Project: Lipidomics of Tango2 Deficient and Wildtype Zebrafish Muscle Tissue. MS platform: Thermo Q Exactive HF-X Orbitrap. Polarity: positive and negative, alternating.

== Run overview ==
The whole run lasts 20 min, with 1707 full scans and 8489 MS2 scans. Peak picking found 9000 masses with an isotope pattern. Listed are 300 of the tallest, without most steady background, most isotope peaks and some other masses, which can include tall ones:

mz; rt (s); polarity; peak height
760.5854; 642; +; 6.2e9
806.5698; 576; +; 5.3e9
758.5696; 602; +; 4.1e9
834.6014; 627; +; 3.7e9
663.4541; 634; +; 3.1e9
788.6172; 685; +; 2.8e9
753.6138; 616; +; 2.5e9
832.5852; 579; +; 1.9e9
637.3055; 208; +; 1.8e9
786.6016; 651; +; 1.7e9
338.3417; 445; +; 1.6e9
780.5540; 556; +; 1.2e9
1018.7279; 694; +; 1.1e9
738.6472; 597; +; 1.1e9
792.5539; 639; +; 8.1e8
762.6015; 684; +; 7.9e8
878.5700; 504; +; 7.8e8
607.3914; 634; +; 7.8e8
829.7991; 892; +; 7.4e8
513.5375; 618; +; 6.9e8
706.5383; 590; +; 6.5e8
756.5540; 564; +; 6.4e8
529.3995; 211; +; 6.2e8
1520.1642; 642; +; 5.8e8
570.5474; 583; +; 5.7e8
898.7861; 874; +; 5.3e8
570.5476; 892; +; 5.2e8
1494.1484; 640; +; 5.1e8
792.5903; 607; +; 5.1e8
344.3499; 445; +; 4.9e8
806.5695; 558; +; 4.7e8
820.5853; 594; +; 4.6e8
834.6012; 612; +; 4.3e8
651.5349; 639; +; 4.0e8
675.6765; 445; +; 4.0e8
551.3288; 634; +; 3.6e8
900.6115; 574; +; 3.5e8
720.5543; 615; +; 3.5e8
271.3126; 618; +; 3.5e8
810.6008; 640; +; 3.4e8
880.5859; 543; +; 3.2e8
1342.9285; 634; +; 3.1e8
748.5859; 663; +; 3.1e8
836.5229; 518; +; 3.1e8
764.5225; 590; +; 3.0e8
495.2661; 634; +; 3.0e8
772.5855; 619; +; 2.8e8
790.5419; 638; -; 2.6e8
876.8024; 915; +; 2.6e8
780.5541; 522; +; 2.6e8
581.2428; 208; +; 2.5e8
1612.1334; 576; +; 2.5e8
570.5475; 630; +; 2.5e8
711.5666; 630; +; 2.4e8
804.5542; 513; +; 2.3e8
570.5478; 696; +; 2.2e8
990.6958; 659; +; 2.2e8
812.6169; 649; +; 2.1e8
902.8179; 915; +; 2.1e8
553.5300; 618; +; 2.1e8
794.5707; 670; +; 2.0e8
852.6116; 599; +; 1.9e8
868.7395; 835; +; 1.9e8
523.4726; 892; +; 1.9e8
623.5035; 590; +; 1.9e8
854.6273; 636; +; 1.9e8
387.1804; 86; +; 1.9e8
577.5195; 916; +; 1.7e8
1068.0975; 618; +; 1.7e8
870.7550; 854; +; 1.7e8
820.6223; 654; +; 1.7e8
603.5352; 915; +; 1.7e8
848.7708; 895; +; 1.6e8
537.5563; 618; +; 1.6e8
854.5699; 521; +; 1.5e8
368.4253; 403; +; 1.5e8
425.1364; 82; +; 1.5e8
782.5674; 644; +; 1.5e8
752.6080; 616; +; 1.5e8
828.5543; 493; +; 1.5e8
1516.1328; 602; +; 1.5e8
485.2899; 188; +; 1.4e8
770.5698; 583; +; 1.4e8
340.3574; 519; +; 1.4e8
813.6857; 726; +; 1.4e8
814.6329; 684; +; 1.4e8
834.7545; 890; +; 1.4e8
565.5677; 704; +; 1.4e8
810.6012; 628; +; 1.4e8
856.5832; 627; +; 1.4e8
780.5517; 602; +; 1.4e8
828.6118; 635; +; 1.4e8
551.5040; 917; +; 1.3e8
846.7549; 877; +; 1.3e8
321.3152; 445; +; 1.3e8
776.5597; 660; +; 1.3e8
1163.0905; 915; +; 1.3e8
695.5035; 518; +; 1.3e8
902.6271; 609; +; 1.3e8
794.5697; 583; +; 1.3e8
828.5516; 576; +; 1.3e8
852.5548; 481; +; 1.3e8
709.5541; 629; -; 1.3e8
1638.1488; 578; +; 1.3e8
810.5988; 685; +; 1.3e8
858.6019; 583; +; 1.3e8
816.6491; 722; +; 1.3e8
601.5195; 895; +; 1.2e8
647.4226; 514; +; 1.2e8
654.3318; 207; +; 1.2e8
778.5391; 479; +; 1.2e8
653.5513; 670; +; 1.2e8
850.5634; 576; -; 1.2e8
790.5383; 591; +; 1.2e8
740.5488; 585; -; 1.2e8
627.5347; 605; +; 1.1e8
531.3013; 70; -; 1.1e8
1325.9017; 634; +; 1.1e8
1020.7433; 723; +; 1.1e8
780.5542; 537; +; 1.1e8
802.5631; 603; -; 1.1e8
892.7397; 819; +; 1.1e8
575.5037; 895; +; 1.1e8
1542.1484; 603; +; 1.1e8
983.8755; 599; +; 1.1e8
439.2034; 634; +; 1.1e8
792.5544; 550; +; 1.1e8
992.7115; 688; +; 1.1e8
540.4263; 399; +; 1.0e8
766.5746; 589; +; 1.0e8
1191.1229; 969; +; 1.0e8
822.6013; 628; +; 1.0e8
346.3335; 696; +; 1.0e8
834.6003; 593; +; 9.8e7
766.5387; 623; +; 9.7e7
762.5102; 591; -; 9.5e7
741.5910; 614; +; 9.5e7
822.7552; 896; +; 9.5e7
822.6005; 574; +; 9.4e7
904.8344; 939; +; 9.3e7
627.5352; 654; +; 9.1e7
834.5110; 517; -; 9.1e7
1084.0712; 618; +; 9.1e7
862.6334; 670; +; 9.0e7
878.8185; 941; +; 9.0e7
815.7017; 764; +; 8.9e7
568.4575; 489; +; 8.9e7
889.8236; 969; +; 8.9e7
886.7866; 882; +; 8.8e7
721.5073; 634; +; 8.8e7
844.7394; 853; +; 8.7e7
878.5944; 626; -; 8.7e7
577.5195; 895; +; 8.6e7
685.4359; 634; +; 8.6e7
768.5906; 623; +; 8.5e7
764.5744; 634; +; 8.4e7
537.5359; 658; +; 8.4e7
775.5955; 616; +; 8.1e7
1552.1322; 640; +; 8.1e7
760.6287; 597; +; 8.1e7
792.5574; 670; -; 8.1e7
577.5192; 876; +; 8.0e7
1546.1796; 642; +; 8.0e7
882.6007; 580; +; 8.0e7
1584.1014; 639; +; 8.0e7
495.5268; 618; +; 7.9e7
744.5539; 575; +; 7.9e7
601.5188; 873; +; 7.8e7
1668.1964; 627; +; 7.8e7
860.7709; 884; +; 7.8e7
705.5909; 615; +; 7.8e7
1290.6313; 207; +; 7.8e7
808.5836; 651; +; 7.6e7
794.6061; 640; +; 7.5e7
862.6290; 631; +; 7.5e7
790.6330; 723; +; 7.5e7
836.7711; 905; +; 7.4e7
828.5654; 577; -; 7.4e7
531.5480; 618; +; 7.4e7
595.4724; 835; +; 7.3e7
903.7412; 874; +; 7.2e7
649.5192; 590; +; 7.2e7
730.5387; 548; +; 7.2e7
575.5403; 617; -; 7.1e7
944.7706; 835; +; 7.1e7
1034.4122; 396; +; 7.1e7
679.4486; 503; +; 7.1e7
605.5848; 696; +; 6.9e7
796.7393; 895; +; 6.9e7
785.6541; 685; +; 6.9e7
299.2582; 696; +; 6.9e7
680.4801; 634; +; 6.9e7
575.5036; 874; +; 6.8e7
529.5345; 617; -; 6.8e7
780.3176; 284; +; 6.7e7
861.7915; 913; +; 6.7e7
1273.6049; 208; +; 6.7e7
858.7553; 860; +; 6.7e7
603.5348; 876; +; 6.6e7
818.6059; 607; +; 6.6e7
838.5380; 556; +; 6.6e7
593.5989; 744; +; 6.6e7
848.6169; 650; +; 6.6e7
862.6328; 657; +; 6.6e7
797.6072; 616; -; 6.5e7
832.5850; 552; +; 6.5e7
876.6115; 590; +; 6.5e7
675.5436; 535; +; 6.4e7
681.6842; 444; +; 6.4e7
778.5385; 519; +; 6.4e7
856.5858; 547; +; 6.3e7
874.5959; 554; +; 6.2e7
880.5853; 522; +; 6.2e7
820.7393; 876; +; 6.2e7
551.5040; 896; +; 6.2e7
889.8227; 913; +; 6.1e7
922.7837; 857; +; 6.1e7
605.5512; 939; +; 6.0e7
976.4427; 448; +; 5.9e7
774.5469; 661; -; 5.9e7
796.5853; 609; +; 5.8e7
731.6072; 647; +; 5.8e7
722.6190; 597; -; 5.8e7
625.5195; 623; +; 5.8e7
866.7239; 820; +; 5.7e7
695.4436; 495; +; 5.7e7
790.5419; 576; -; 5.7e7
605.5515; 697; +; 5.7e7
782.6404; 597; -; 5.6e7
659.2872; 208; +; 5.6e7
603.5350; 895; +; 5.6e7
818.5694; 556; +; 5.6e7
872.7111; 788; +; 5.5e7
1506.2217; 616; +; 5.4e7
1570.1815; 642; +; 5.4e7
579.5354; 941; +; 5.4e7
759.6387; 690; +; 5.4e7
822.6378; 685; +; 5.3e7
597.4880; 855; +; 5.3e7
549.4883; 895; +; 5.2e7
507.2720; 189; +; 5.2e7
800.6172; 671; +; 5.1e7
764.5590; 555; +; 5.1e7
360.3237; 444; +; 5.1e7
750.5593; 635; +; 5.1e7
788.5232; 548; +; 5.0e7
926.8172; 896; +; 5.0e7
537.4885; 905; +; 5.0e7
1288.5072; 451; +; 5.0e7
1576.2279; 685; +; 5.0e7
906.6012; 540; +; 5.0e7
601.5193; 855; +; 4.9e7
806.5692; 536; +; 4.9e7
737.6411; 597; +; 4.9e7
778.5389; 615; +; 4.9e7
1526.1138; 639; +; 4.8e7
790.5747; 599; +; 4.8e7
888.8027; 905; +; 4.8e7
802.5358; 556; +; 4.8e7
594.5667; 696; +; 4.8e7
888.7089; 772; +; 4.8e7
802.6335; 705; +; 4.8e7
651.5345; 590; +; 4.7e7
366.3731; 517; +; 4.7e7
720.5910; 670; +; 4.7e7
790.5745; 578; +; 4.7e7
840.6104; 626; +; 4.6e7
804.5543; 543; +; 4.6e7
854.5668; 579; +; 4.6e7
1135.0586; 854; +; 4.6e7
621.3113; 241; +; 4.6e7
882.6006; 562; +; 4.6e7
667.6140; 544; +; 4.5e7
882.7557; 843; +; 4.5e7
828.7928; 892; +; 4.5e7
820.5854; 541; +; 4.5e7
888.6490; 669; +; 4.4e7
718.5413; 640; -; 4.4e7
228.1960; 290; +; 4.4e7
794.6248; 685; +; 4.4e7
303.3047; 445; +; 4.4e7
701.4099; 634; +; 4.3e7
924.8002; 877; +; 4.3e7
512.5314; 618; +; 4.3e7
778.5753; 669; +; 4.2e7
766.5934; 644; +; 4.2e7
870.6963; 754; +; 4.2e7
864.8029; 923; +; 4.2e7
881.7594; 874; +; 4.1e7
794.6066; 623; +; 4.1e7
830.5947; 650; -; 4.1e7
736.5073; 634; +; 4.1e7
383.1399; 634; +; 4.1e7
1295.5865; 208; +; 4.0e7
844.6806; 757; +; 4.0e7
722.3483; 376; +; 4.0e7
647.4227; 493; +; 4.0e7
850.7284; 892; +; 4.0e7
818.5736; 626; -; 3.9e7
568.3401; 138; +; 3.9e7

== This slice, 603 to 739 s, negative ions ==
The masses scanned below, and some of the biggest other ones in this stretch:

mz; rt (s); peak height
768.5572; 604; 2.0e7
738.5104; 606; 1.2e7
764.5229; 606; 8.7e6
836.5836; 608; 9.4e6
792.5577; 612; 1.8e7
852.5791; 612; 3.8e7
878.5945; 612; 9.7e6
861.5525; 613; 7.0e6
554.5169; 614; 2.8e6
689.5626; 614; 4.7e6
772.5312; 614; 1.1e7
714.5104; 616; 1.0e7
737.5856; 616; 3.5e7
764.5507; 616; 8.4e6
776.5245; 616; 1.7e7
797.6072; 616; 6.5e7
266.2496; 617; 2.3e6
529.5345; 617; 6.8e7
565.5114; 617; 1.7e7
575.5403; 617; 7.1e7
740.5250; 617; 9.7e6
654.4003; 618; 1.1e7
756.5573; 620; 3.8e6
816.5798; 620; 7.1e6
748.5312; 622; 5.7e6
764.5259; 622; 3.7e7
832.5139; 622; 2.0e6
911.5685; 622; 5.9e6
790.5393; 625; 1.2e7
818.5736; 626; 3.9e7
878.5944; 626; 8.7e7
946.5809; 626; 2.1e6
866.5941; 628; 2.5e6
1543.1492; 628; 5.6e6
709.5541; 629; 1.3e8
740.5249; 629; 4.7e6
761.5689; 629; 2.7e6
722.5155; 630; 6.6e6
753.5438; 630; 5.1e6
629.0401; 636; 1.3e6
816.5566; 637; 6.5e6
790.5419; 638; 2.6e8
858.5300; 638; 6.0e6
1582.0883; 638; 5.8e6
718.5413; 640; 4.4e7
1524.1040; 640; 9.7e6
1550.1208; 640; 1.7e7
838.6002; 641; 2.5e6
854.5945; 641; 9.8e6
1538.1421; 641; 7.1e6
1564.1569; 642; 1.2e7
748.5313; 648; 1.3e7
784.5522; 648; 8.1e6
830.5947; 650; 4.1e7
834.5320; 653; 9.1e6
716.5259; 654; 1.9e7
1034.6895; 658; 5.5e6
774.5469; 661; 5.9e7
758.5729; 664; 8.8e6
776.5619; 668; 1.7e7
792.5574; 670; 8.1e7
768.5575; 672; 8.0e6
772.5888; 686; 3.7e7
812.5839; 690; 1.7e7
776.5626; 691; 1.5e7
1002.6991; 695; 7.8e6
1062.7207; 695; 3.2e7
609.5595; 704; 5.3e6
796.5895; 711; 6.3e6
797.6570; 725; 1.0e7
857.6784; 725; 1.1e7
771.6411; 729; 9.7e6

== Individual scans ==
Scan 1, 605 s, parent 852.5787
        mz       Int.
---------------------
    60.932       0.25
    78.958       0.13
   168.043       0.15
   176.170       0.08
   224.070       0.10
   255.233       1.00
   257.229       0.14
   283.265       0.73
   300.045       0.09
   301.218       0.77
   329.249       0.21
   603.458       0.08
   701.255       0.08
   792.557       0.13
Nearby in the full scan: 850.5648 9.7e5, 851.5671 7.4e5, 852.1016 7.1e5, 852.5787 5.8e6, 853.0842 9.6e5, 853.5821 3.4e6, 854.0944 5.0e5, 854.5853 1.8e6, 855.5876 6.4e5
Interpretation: [M+HCOO]- of PC 18:0_20:5, C46H82NO8P (rule-based lipid annotation).
Fragment ions:
792.557 C45H79NO8P- loss of C2H4O2
603.458 C37H64O4P-
329.249 C22H33O2-
301.218 C20H29O2-
300.045 C15H11NO4P-
283.265 C18H35O2-
257.229 C19H29-
255.233 C16H31O2-
224.070 C7H15NO5P-
168.043 C4H11NO4P-

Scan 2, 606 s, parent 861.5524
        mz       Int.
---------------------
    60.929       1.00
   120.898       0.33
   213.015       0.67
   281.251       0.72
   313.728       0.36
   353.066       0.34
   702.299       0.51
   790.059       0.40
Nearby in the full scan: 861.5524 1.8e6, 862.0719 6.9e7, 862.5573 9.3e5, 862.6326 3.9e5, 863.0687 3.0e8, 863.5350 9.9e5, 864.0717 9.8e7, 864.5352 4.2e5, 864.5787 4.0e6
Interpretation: Ion formula probably C45H82O13P-. A better scan would help confirm this. Much of the strong signal is not assigned to this ion. The spectrum may be mixed.

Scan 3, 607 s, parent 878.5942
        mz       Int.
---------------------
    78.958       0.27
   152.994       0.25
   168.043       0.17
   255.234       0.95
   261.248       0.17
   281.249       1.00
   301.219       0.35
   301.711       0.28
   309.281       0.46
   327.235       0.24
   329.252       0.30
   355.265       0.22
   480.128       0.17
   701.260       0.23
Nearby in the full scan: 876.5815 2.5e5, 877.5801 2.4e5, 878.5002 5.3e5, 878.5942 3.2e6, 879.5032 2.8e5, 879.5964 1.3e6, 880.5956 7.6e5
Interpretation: Likely formula C48H84NO8P ([M+HCOO]-, ion C49H85NO10P-). (p = 0.74). Likely class: Glycerophospholipids.
Fragment ions:
355.265 C24H35O2-
327.235 C22H31O2-
309.281 C20H37O2-
301.219 C20H29O2-
281.249 C18H33O2-
261.248 C18H31N-•
255.234 C16H31O2-
168.043 C4H11NO4P-

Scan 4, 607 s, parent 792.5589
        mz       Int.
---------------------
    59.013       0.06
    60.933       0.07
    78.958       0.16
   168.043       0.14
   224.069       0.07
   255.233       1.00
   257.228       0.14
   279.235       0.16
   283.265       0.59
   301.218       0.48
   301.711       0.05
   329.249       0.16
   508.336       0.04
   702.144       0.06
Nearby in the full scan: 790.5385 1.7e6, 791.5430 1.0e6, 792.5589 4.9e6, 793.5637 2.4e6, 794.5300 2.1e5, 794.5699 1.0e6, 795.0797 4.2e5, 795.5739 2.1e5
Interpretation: Elutes with scan 1, which has this ion among its fragments, so it may be a piece broken off in the ion source. From this scan alone: Likely formula C45H80NO8P ([M-H]-, ion C45H79NO8P-). (p = 0.82).
Fragment ions:
329.249 C22H33O2-
301.218 C20H29O2-
283.265 C18H35O2-
279.235 C18H31O2-
257.228 C19H29-
255.233 C16H31O2-
224.069 C7H15NO5P-
168.043 C8H8O4-•

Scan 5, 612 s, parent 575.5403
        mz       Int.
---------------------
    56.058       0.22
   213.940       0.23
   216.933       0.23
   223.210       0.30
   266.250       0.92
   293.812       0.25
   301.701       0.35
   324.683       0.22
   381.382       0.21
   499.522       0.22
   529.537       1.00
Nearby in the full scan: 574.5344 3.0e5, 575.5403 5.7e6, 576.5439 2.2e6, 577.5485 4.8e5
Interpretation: Reads as inorganic or metal-containing ion. (p = 0.65)

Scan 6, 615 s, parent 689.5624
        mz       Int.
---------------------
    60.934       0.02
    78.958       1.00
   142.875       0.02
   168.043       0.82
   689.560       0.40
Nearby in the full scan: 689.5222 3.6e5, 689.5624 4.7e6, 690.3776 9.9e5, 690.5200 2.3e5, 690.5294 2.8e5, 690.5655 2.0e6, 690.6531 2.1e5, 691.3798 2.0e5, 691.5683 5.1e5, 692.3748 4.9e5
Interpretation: Ion formula probably C38H78N2O6P-.

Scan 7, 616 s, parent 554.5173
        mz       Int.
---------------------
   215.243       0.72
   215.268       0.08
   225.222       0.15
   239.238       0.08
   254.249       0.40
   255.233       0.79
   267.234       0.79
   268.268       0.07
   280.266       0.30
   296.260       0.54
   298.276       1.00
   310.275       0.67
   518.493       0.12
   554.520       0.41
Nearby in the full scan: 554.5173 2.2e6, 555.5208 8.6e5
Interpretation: A weak lead: Cer 34:0;O3, C34H69NO4, [M-H]-. (p = 0.59).
Fragment ions:
554.520 precursor
310.275 C19H36NO2-
298.276 C18H36NO2-
296.260 C18H34NO2-
280.266 C18H34NO-
267.234 C17H31O2-

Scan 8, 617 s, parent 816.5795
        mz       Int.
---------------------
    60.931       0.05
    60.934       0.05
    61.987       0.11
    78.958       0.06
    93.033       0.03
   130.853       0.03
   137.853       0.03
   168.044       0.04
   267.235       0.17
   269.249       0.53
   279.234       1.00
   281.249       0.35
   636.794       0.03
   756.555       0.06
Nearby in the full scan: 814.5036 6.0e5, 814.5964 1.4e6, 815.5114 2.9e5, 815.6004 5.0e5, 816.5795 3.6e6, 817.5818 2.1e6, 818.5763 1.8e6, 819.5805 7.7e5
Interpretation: phosphatidylcholine; PC 17:0_18:2; C43H82NO8P; [M+HCOO]-.
Fragment ions:
756.555 C42H79NO8P- loss of C2H4O2
281.249 C18H33O2-
279.234 C18H31O2-
269.249 C17H33O2-
267.235 C17H31O2-

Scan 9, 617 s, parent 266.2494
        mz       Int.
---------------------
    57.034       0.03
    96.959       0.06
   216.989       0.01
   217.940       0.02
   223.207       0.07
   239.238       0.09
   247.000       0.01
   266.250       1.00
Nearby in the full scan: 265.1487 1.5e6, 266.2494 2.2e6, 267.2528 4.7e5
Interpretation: Ion formula probably C17H32NO-.

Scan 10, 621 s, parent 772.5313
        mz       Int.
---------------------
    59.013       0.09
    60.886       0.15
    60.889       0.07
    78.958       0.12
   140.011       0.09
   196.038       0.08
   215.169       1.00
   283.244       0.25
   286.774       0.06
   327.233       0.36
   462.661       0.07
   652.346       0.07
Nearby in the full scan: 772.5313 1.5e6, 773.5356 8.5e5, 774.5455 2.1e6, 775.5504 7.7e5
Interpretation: Likely formula C45H76NO7P ([M-H]-, ion C45H75NO7P-). A better scan would help confirm this. (p = 0.93).
Fragment ions:
327.233 C22H31O2-
283.244 C21H31-
215.169 C15H21N-•
196.038 C5H11NO5P-

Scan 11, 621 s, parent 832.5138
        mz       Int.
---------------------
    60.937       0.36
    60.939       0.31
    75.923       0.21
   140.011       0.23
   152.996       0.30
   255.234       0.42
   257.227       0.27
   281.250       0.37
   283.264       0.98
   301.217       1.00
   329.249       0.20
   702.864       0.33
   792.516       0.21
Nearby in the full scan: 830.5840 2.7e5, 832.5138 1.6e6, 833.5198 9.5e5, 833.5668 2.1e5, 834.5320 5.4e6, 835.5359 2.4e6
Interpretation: Likely the lipid PE 38:5 (C43H76NO8P, [M-H+HCOONa]-). Another ion of the same compound would help confirm this. (p = 0.84).
Fragment ions:
329.249 C22H33O2-
301.217 C18H30NaO2-
283.264 C18H35O2-
281.250 C18H33O2-
255.234 C16H31O2-
140.011 C6H4O4-•

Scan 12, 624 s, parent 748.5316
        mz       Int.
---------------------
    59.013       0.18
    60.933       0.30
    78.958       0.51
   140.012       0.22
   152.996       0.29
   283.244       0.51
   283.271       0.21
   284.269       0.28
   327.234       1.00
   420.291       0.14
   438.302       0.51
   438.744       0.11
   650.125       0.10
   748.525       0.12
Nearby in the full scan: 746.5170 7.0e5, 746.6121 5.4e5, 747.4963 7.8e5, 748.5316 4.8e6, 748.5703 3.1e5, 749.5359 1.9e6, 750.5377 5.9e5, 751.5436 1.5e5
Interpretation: Likely formula C43H76NO7P ([M-H]-, ion C43H75NO7P-). A better scan would help confirm this. (p = 0.93).
Fragment ions:
748.525 precursor
420.291 C21H43NO5P-
327.234 C22H31O2-
283.244 C21H31-
152.996 C3H6O5P-
140.012 C2H7NO4P-

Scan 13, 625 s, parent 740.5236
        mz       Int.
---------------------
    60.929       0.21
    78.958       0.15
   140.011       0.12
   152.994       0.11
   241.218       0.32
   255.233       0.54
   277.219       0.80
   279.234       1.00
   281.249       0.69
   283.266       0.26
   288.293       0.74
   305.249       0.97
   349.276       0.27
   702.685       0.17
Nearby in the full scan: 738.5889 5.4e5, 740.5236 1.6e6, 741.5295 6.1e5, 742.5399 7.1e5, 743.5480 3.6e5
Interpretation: PE 36:3, C41H76NO8P, [M-H]-; phosphatidylethanolamine by its class-specific fragments.
Fragment ions:
349.276 C22H37O3-
305.249 C20H33O2-
288.293 C17H38NO2-
283.266 C18H35O2-
281.249 C18H33O2-
279.234 C18H31O2-
277.219 C18H29O2-
255.233 C16H31O2-
241.218 C15H29O2-
140.011 C2H7NO4P-

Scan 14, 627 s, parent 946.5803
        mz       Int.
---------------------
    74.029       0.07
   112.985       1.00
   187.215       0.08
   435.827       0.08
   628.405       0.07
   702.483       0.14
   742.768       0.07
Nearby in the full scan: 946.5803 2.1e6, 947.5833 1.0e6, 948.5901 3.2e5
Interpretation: Composition C50H86NNaO12P-; not identified further. Another ion of the same compound would help confirm this.

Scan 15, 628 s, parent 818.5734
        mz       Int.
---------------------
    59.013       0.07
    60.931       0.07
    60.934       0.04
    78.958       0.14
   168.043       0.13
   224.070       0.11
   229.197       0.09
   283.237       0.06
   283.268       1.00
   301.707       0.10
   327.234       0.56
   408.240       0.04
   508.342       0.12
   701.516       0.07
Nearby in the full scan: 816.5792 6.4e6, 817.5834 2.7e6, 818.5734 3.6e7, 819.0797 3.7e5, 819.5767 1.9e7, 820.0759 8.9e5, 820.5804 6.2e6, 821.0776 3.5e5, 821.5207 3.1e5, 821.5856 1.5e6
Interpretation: Composition C47H81NO8P-; not identified further.

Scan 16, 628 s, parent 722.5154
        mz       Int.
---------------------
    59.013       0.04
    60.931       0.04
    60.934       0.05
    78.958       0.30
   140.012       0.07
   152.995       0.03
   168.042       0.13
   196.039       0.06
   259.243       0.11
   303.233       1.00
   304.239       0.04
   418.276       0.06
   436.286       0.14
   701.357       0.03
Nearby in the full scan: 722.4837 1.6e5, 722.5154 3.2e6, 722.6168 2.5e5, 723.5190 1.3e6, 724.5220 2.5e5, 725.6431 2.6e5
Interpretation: A weak lead: PE 36:3, C41H76NO8P, [M-H-H2O]-. Another ion of the same compound would help confirm this. (p = 0.58).
Fragment ions:
436.286 C21H43NO6P-
418.276 C21H41NO5P-
303.233 C20H31O2-
196.039 C5H11NO5P-
140.012 C2H7NO4P-

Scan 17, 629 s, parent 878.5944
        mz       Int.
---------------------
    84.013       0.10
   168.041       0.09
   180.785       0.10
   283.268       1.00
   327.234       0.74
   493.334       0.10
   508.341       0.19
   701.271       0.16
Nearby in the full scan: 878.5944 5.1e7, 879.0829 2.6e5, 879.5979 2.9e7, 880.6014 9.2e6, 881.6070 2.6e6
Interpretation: Ion formula probably C49H85NO10P-. Another ion of the same compound would help confirm this. Much of the strong signal is not assigned to this ion.

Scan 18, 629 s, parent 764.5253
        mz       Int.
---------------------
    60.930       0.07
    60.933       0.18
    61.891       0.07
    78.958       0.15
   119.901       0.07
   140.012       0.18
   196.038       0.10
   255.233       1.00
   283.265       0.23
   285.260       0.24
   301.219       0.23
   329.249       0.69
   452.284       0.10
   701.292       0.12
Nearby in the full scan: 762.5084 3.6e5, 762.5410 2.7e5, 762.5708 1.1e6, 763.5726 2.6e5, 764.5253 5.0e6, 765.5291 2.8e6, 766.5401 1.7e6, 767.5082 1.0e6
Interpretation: Elutes with scan 11, and the two masses fit one molecule, C43H76NO8P, as [M-H+HCOONa]- there and [M-H]- here. Lipid: PE 16:0_22:5 (C43H76NO8P, [M-H]-). Chain lengths come from the fragments; sn-positions and double-bond positions are open.
Fragment ions:
329.249 C22H33O2-
301.219 C20H29O2-
285.260 C21H33-
283.265 C18H35O2-
255.233 C16H31O2-
196.038 C5H11NO5P-
140.012 C2H7NO4P-

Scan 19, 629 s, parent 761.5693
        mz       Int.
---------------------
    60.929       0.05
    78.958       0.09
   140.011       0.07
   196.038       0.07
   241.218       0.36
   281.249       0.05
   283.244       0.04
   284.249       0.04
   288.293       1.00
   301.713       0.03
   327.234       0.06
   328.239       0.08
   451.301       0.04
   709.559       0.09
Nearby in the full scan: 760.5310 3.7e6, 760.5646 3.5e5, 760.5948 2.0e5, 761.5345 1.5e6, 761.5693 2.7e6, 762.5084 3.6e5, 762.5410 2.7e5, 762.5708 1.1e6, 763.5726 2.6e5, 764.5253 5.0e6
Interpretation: Ion formula probably C42H82O9P-.

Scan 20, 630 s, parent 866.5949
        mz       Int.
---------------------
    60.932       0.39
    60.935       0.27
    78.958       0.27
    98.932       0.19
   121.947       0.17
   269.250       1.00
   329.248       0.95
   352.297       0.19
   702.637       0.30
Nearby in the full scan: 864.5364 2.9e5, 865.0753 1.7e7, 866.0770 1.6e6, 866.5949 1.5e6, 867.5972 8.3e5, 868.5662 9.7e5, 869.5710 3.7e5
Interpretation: Ion formula probably C48H85NO10P-. A better scan would help confirm this. The spectrum may be mixed.

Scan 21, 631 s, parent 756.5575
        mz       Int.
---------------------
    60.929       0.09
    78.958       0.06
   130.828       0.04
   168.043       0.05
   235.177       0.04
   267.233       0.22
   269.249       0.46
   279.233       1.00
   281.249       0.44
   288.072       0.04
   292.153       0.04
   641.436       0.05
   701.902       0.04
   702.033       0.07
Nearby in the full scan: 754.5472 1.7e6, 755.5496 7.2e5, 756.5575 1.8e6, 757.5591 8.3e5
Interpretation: Composition C42H79NO8P-; not identified further. (p = 0.99).
Fragment ions:
279.233 C18H31O2-
269.249 C17H33O2-

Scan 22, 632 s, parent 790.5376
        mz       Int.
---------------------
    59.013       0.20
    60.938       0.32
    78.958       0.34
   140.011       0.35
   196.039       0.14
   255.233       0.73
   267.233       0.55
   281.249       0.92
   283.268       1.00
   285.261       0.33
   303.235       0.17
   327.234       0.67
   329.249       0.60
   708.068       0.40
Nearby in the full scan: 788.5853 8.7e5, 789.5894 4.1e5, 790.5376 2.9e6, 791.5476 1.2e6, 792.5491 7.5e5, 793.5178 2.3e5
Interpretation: PE 18:1_22:5, C45H78NO8P, [M-H]-; phosphatidylethanolamine by its class-specific fragments.
Fragment ions:
329.249 C22H33O2-
327.234 C22H31O2-
303.235 C20H31O2-
285.261 C21H33-
281.249 C18H33O2-
255.233 C16H31O2-
196.039 C5H11NO5P-

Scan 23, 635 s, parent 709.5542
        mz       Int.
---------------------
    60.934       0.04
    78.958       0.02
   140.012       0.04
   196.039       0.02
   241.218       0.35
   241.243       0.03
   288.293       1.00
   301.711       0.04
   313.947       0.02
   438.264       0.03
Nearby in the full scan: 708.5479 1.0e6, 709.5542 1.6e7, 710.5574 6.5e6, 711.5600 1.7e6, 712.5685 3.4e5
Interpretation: Ranked ion formulas (unconfirmed): C44H73N2O5- 0.13.

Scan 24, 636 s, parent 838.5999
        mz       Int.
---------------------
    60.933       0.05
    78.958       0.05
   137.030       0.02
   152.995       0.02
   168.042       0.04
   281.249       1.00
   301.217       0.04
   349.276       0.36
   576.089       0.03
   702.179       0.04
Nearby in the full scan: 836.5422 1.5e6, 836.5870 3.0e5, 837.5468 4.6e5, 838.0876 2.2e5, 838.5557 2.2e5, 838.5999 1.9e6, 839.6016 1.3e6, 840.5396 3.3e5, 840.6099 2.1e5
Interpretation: Likely formula C46H84NO7P ([M+HCOO]-, ion C47H85NO9P-). (p = 0.85). Likely class: Glycerophospholipids. A better scan would help confirm this.
Fragment ions:
349.276 C22H37O3-
281.249 C18H33O2-

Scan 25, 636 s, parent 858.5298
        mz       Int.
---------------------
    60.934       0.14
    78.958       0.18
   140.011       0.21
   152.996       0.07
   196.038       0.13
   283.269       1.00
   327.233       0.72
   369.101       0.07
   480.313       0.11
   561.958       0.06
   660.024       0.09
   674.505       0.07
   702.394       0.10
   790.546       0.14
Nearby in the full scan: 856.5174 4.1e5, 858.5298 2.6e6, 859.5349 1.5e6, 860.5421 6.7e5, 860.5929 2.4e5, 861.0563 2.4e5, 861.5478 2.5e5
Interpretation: Ion formula probably C46H78NNaO10P-. Another ion of the same compound would help confirm this.

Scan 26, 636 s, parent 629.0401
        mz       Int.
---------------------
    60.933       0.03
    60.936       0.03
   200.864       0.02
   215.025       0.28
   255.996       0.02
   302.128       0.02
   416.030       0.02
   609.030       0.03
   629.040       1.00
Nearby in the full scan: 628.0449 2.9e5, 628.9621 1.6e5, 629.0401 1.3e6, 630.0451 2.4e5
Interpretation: Ranked ion formulas (unconfirmed): C14H23N4O20P2- 0.38.

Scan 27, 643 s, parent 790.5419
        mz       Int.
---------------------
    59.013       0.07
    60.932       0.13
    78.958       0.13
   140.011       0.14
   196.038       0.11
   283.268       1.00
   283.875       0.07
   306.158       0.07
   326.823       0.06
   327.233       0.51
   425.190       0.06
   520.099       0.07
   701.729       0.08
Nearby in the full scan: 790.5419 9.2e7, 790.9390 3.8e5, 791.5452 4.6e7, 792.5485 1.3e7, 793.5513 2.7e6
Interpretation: Ion formula probably C45H77NO8P-. A better scan would help confirm this. Much of the strong signal is not assigned to this ion.

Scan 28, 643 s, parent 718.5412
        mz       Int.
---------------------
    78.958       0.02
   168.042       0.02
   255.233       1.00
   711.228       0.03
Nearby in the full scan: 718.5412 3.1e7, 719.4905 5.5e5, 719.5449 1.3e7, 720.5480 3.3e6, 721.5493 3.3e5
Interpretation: Likely the lipid PE 34:0 (C39H78NO8P, [M-H]-). (p = 0.89).
Fragment ions:
255.233 C16H31O2-

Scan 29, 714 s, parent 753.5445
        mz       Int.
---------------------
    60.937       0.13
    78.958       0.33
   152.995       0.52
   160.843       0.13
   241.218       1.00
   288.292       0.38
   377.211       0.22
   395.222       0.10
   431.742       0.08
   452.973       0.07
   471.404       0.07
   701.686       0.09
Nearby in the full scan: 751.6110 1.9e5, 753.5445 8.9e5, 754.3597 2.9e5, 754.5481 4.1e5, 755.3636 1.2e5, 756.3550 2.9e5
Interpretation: Ranked ion formulas (unconfirmed): C45H73N2O7- 0.18.

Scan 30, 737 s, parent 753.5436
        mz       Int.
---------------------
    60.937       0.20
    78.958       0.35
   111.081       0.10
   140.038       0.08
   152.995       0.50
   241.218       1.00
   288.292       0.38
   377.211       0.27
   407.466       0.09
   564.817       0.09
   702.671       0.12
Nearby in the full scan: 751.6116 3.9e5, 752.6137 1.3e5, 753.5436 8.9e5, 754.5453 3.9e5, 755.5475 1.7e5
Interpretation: Ranked ion formulas (unconfirmed): C45H73N2O7- 0.33.

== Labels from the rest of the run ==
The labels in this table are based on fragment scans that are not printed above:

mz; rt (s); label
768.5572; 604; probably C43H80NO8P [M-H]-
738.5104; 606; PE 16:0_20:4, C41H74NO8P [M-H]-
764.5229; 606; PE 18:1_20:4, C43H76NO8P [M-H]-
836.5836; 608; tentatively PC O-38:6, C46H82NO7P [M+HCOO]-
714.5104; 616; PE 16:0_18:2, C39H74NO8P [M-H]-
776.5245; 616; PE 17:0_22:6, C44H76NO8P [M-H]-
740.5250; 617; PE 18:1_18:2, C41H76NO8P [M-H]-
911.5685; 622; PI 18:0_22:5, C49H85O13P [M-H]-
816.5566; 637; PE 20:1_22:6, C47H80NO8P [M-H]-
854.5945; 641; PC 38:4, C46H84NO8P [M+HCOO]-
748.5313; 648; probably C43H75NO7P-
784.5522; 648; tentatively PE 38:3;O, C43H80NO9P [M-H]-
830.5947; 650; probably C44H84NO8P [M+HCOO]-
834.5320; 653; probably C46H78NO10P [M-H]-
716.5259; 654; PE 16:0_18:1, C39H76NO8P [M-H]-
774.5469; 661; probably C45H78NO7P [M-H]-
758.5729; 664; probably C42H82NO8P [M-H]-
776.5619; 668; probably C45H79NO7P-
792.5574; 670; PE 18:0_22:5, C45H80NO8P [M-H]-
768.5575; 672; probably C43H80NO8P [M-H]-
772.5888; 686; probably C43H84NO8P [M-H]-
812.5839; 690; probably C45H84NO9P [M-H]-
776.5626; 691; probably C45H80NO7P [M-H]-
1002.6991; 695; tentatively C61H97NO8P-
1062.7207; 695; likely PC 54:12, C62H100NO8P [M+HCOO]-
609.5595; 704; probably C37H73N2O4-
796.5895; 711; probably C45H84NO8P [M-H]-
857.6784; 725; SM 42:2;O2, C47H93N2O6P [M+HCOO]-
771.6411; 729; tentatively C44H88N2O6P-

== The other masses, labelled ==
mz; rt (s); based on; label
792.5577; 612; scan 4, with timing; C45H79NO8P-, probably an in-source fragment of the molecule that gives 852.5791 (PC 18:0_20:5)
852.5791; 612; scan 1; PC 18:0_20:5, C46H82NO8P [M+HCOO]-
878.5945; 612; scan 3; probably C48H84NO8P [M+HCOO]-
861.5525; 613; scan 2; tentatively C45H82O13P- (the spectrum may be mixed)
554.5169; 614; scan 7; tentatively Cer 34:0;O3, C34H69NO4 [M-H]-
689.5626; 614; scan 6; tentatively C38H78N2O6P-
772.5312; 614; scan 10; probably C45H76NO7P [M-H]-
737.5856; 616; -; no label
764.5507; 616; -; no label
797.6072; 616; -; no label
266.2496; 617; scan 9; tentatively C17H32NO-
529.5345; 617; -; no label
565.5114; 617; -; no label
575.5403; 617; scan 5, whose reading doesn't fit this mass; no label
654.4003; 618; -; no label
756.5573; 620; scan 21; C42H79NO8P-
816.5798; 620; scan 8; PC 17:0_18:2, C43H82NO8P [M+HCOO]-
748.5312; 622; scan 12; probably C43H76NO7P [M-H]-
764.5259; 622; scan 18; PE 16:0_22:5, C43H76NO8P [M-H]-
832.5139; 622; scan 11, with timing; probably [M-H+HCOONa]- of the molecule that gives 764.5259 (PE 16:0_22:5)
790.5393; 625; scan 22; PE 18:1_22:5, C45H78NO8P [M-H]-
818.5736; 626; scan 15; probably C47H81NO8P-
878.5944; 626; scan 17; tentatively C49H85NO10P- (the spectrum may be mixed)
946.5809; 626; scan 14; probably C50H86NNaO12P-
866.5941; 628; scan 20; tentatively C48H85NO10P- (the spectrum may be mixed)
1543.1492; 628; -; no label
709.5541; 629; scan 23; no label
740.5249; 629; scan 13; PE 36:3, C41H76NO8P [M-H]-
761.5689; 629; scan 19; tentatively C42H82O9P-
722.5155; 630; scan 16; tentatively PE 36:3, C41H76NO8P [M-H-H2O]-
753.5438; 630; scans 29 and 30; no label
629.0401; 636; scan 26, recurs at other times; no label (perhaps background, or a peak's tail)
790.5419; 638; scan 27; tentatively C45H77NO8P- (the spectrum may be mixed), which with 858.5300 and 1582.0883 fits [M-H]- of C45H78NO8P
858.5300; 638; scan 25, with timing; probably [M-H+HCOONa]- of the molecule that gives 790.5419 (tentatively C45H78NO8P)
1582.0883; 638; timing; probably [2M-H]- of the molecule that gives 790.5419 (tentatively C45H78NO8P)
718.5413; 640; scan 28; likely PE 34:0, C39H78NO8P [M-H]-
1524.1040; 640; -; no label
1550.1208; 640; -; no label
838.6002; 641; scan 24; probably C46H84NO7P [M+HCOO]-
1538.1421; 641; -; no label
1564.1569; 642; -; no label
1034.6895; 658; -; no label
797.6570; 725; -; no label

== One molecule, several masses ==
- At 612 s, 2 masses probably come from one molecule, PC 18:0_20:5 (C46H82NO8P): 852.5791 [M+HCOO]- and 792.5577 fragment.
- At 622 s, 2 masses probably come from one molecule, PE 16:0_22:5 (C43H76NO8P): 764.5259 [M-H]- and 832.5139 [M-H+HCOONa]-.
- At 638 s, 3 masses probably come from one molecule, C45H78NO8P: 790.5419 [M-H]-, 858.5300 [M-H+HCOONa]- and 1582.0883 [2M-H]-.